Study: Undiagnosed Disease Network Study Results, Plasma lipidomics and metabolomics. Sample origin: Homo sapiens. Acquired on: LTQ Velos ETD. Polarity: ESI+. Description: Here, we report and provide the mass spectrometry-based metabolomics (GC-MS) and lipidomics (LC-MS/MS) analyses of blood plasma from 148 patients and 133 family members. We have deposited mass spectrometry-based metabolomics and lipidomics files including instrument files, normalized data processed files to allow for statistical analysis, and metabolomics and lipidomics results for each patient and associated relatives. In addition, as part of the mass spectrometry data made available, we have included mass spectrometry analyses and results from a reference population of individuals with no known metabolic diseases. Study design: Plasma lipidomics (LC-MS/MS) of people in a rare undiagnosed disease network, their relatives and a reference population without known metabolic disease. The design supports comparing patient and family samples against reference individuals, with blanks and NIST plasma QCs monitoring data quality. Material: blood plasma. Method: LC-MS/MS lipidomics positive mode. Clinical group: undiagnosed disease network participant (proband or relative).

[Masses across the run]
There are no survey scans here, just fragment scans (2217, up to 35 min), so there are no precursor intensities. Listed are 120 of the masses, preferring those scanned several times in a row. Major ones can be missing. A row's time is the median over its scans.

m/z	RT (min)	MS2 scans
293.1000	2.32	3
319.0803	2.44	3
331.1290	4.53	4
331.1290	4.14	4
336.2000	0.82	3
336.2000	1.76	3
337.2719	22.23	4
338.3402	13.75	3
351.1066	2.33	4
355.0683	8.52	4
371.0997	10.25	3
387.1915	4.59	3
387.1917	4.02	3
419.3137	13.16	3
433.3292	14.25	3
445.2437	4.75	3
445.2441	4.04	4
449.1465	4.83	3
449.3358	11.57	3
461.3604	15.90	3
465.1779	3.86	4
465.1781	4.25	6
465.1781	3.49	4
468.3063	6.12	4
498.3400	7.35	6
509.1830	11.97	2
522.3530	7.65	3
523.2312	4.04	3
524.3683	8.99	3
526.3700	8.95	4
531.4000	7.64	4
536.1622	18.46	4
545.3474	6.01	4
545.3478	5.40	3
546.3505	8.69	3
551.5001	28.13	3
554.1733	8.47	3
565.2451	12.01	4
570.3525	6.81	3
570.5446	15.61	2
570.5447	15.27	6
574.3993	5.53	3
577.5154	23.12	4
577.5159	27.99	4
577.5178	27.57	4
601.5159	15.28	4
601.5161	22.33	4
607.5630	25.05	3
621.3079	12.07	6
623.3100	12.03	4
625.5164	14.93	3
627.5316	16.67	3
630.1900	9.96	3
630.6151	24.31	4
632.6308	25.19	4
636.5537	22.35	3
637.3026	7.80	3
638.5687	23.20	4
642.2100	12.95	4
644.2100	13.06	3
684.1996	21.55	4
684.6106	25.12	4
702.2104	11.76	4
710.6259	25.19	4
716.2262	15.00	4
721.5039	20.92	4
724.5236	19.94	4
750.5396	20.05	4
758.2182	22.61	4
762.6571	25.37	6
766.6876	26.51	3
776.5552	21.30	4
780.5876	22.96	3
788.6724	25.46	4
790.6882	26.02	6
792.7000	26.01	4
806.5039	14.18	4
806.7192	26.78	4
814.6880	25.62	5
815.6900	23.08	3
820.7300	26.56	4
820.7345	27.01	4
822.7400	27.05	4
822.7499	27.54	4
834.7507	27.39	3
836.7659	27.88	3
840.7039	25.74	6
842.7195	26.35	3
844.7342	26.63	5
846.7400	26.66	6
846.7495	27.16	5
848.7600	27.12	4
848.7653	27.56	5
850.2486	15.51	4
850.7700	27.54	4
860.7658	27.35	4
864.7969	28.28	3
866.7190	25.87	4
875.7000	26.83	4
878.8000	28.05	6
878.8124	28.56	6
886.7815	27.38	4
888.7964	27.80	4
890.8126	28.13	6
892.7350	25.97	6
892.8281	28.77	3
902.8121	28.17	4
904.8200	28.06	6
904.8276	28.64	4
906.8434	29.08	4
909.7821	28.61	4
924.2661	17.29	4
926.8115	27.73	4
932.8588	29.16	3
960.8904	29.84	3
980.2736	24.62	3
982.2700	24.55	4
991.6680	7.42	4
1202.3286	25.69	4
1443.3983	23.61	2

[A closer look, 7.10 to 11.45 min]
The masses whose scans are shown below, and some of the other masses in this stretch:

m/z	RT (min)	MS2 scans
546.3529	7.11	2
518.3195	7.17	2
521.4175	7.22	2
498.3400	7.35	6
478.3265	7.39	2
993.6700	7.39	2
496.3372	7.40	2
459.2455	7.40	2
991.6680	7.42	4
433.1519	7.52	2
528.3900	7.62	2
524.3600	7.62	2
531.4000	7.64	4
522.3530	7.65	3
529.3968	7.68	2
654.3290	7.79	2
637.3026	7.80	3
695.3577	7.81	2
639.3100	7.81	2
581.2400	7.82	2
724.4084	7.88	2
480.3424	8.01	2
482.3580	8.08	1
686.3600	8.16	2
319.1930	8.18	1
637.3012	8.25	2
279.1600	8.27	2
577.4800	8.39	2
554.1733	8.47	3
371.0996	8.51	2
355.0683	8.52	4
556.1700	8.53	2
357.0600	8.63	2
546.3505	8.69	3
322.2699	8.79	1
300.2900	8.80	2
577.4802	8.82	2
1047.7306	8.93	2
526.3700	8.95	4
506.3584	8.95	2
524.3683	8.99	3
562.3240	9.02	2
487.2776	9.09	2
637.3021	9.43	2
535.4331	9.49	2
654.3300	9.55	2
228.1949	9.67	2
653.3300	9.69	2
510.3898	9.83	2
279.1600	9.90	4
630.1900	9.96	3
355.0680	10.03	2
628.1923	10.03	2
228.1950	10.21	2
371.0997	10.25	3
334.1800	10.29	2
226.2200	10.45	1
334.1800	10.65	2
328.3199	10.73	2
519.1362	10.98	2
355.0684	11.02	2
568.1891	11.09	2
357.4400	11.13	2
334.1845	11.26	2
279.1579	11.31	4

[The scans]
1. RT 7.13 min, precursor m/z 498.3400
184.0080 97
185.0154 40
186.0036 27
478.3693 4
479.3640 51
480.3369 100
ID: Ion formula probably C27H48NO7+. This scan alone may not settle the call. Much of the strong signal is not assigned to this ion.

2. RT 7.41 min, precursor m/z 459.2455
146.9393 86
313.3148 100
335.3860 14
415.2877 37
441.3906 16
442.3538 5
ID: Ion formula probably C21H41NaO7P+. This scan alone may not settle the call.

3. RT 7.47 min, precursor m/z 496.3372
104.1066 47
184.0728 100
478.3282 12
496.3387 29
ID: Peaks explained: 184.0728 C5H15NO4P+, 104.1066 C5H14NO+. Fragments are those of a lysophosphatidylcholine. Mass fits LPC 16:0, C24H50NO7P, as [M+H]+.

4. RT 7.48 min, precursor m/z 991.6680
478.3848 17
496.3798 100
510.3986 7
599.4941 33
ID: Comes out with scan 3, and the two masses fit one molecule, C24H50NO7P, as [M+H]+ there and [2M+H]+ here. So this ion is probably C48H101N2O14P2+.

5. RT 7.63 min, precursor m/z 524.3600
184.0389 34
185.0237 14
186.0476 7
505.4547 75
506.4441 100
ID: Ion formula probably C26H53NO7P+. What was isolated is the M+2 isotope of that ion.

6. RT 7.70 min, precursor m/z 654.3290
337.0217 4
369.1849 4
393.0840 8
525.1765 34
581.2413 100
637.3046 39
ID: Neutral losses: NH3 to 637.3046. Peaks explained: 637.3046 C33H51O8P2+, 581.2413 C29H43O8P2+, 393.0840 C15H23O8P2+. Ion formula probably C33H54NO8P2+. (p = 0.58).
Structure candidates for C33H50O8P2 [M+NH4]+, most likely first:
- CC(C)(C)c1ccc(OP2(=O)OCC3(CO2)COP(=O)(Oc2ccc(C(C)(C)C)cc2C(C)(C)C)OC3)c(C(C)(C)C)c1, p=33%
- none of these, p=67%

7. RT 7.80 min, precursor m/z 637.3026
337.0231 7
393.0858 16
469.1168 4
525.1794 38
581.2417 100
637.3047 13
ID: Neutral losses: C4H8 to 581.2417. Ion formula probably C33H51O8P2+. Another ion of the same compound would help confirm this. (p = 0.69)

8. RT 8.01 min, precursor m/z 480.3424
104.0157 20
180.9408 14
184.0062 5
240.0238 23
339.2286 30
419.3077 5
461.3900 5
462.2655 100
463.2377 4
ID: Composition C24H51NO6P+; not identified further. This scan alone may not settle the call. Much of the strong signal is not assigned to this ion.

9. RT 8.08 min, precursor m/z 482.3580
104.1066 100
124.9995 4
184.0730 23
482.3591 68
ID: Fragment formulas: 184.0730 C5H15NO4P+, 124.9995 C2H6O4P+, 104.1066 C5H14NO+. Probably LPC O-16:0, C24H52NO6P, as [M+H]+. (p = 0.84)

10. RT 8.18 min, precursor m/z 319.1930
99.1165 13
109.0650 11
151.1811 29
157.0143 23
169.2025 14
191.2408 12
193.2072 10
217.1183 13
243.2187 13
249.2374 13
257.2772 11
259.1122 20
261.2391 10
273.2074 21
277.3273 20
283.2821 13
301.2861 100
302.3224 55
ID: Ion formula probably C15H28NO6+. What was isolated is the M+1 isotope of that ion.

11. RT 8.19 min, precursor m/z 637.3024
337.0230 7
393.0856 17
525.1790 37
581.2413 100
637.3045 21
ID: Neutral losses: C4H8 to 581.2413. Ion formula probably C33H51O8P2+. Another ion of the same compound would help confirm this. (p = 0.72)

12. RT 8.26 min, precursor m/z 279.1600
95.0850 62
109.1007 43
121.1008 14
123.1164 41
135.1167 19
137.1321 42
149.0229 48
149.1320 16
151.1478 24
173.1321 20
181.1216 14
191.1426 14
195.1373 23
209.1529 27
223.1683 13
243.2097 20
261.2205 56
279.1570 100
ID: Small ions: 151.1478 C11H19+, 137.1321 C10H17+, 123.1164 C9H15+, 109.1007 C8H13+, 95.0850 C7H11+.

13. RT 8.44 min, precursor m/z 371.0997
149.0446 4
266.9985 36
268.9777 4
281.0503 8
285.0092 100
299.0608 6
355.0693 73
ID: Reads as siloxane background ion. This scan alone may not settle the call. (p = 0.93)

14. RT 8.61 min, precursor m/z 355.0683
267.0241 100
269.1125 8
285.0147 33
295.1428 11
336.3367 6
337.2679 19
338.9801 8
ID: Reads as siloxane background ion. This scan alone may not settle the call. (p = 0.93)

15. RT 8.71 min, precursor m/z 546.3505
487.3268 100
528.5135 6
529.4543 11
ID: Composition C26H54NNaO7P+; not identified further. This scan alone may not settle the call. Much of the strong signal is not assigned to this ion.

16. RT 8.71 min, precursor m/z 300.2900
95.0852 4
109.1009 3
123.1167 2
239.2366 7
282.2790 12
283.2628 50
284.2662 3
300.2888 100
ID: Peaks explained: 283.2628 C18H35O2+, 282.2790 C18H36NO+, 239.2366 C16H31O+, 95.0852 C7H11+. Ion C18H38NO2+, likely [M+H]+ of C18H37NO2; structure open. (p = 0.74).
Structure candidates for C18H37NO2 [M+H]+, most likely first:
- Palmitoylethanolamide, CCCCCCCCCCCCCCCC(=O)NCCO, p=19%
- none of these, p=81%

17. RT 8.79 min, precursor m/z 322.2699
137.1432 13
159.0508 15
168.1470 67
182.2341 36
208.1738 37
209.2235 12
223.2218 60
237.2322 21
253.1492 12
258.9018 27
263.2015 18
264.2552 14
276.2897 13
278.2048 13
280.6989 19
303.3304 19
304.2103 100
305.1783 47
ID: Ion formula probably C18H37NNaO2+. Another ion of the same compound would help confirm this. Much of the strong signal is not assigned to this ion.

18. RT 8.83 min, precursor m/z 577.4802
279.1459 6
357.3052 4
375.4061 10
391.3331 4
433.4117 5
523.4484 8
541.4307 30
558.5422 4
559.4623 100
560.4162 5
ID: Composition C36H65O5+; not identified further. This scan alone may not settle the call.

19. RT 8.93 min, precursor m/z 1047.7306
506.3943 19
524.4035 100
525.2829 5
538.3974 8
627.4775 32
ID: Composition C52H109N2O14P2+; not identified further. Another ion of the same compound would help confirm this. Much of the strong signal is not assigned to this ion.

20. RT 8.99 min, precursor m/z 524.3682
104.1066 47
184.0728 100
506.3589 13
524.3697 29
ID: Fragment formulas: 184.0728 C5H15NO4P+, 104.1066 C5H14NO+. lysophosphatidylcholine; LPC 18:0; C26H54NO7P; [M+H]+.

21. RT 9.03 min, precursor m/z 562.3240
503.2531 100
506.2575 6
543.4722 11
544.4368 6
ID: Elutes with scan 20, and the two masses fit one molecule, C26H54NO7P, as [M+H]+ there and [M+K]+ here. Neutral losses: C3H9N to 503.2531. Tentatively the lipid LPC 18:0 (C26H54NO7P, [M+K]+). This scan alone may not settle the call. (p = 0.53)

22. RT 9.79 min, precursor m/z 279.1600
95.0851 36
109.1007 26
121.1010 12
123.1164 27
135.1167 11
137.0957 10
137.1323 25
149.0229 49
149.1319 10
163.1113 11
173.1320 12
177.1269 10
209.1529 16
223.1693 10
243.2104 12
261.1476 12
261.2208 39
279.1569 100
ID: Small ions: 137.1323 C10H17+, 123.1164 C9H15+, 121.1010 C9H13+, 109.1007 C8H13+, 95.0851 C7H11+.

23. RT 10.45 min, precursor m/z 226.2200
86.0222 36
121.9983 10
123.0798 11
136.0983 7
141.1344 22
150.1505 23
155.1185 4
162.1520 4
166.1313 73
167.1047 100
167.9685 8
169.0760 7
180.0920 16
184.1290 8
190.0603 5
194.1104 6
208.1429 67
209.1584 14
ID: Not annotated.

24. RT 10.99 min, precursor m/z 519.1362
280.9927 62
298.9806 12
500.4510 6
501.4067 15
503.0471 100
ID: Reads as siloxane background ion. This scan alone may not settle the call. (p = 0.93)

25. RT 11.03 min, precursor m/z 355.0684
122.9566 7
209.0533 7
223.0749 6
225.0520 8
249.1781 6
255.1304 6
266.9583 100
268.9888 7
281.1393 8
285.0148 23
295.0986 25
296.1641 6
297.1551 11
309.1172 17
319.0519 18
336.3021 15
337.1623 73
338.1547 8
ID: Reads as siloxane background ion. This scan alone may not settle the call. (p = 0.93)

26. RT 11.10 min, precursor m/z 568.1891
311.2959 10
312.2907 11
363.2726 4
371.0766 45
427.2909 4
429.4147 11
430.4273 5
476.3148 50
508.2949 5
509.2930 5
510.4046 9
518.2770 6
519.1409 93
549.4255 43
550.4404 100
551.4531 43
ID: Reads as siloxane background ion. This scan alone may not settle the call. (p = 0.93)

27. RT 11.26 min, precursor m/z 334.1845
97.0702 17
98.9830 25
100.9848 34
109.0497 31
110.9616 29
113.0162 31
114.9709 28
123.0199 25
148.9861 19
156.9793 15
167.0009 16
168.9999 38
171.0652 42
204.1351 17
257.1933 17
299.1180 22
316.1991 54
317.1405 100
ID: Small ions: 109.0497 C3H9O4+.

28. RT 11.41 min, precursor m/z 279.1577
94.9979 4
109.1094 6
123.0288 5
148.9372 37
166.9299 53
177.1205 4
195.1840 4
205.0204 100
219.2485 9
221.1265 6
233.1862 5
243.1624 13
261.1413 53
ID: Composition C16H23O4+; not identified further. This scan alone may not settle the call. Much of the strong signal is not assigned to this ion.

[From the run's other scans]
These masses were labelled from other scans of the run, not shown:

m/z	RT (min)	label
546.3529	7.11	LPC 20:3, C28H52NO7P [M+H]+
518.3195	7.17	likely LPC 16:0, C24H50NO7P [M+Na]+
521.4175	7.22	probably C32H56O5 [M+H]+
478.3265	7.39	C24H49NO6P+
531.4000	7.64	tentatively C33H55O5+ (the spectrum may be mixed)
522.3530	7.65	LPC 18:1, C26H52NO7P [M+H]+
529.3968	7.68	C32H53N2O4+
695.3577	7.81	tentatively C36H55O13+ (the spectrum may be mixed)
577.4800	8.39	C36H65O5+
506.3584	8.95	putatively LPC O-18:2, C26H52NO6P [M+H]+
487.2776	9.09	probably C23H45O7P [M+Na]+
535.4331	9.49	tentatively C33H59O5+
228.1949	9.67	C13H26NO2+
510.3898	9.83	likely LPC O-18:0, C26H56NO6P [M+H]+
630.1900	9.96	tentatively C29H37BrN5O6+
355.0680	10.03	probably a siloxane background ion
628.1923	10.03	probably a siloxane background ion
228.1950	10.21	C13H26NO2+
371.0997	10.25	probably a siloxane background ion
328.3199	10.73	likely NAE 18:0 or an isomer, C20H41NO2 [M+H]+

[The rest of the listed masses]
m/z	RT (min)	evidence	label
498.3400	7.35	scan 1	tentatively C27H48NO7+ (the spectrum may be mixed)
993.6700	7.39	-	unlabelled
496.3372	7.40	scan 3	LPC 16:0, C24H50NO7P [M+H]+
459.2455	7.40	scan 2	tentatively C21H41NaO7P+
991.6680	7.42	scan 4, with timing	probably [2M+H]+ of the molecule that gives 496.3372 (LPC 16:0)
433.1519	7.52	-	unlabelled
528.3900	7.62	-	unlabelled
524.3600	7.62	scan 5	perhaps an isotope peak of C26H53NO7P+
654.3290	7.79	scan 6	tentatively C33H54NO8P2+
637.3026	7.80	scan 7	tentatively C33H51O8P2+
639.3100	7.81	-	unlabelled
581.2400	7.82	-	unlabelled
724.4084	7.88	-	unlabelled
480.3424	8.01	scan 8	probably C24H51NO6P+ (the spectrum may be mixed)
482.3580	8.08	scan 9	likely LPC O-16:0, C24H52NO6P [M+H]+
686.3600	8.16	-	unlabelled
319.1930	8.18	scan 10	perhaps an isotope peak of C15H28NO6+
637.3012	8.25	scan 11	tentatively C33H51O8P2+
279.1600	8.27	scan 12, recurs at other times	unlabelled (perhaps background, or a peak's tail)
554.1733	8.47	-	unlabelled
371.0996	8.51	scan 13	probably a siloxane background ion
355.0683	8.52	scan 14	probably a siloxane background ion
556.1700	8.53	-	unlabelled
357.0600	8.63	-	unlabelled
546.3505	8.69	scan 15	probably C26H54NNaO7P+ (the spectrum may be mixed)
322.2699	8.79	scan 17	tentatively C18H37NNaO2+ (the spectrum may be mixed)
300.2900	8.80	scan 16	probably C18H37NO2 [M+H]+
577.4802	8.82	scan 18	probably C36H65O5+
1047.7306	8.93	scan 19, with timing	probably [2M+H]+ of the molecule that gives 524.3683 (LPC 18:0)
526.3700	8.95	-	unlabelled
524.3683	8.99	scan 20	LPC 18:0, C26H54NO7P [M+H]+
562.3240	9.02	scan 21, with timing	probably [M+K]+ of the molecule that gives 524.3683 (LPC 18:0)
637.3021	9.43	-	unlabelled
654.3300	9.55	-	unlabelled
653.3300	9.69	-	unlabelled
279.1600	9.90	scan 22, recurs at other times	unlabelled (perhaps background, or a peak's tail)
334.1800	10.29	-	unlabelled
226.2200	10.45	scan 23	unlabelled
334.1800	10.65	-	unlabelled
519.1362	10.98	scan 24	probably a siloxane background ion
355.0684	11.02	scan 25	probably a siloxane background ion
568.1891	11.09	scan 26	probably a siloxane background ion
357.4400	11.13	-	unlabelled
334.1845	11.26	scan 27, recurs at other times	unlabelled (perhaps background, or a peak's tail)
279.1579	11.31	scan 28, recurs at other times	probably C16H23O4+ (the spectrum may be mixed) (perhaps background, or a peak's tail)

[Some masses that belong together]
- At 7.40 min, 2 masses probably come from one molecule, LPC 16:0 (C24H50NO7P): 496.3372 [M+H]+ and 991.6680 [2M+H]+.
- At 8.99 min, 3 masses probably come from one molecule, LPC 18:0 (C26H54NO7P): 524.3683 [M+H]+, 562.3240 [M+K]+ and 1047.7306 [2M+H]+.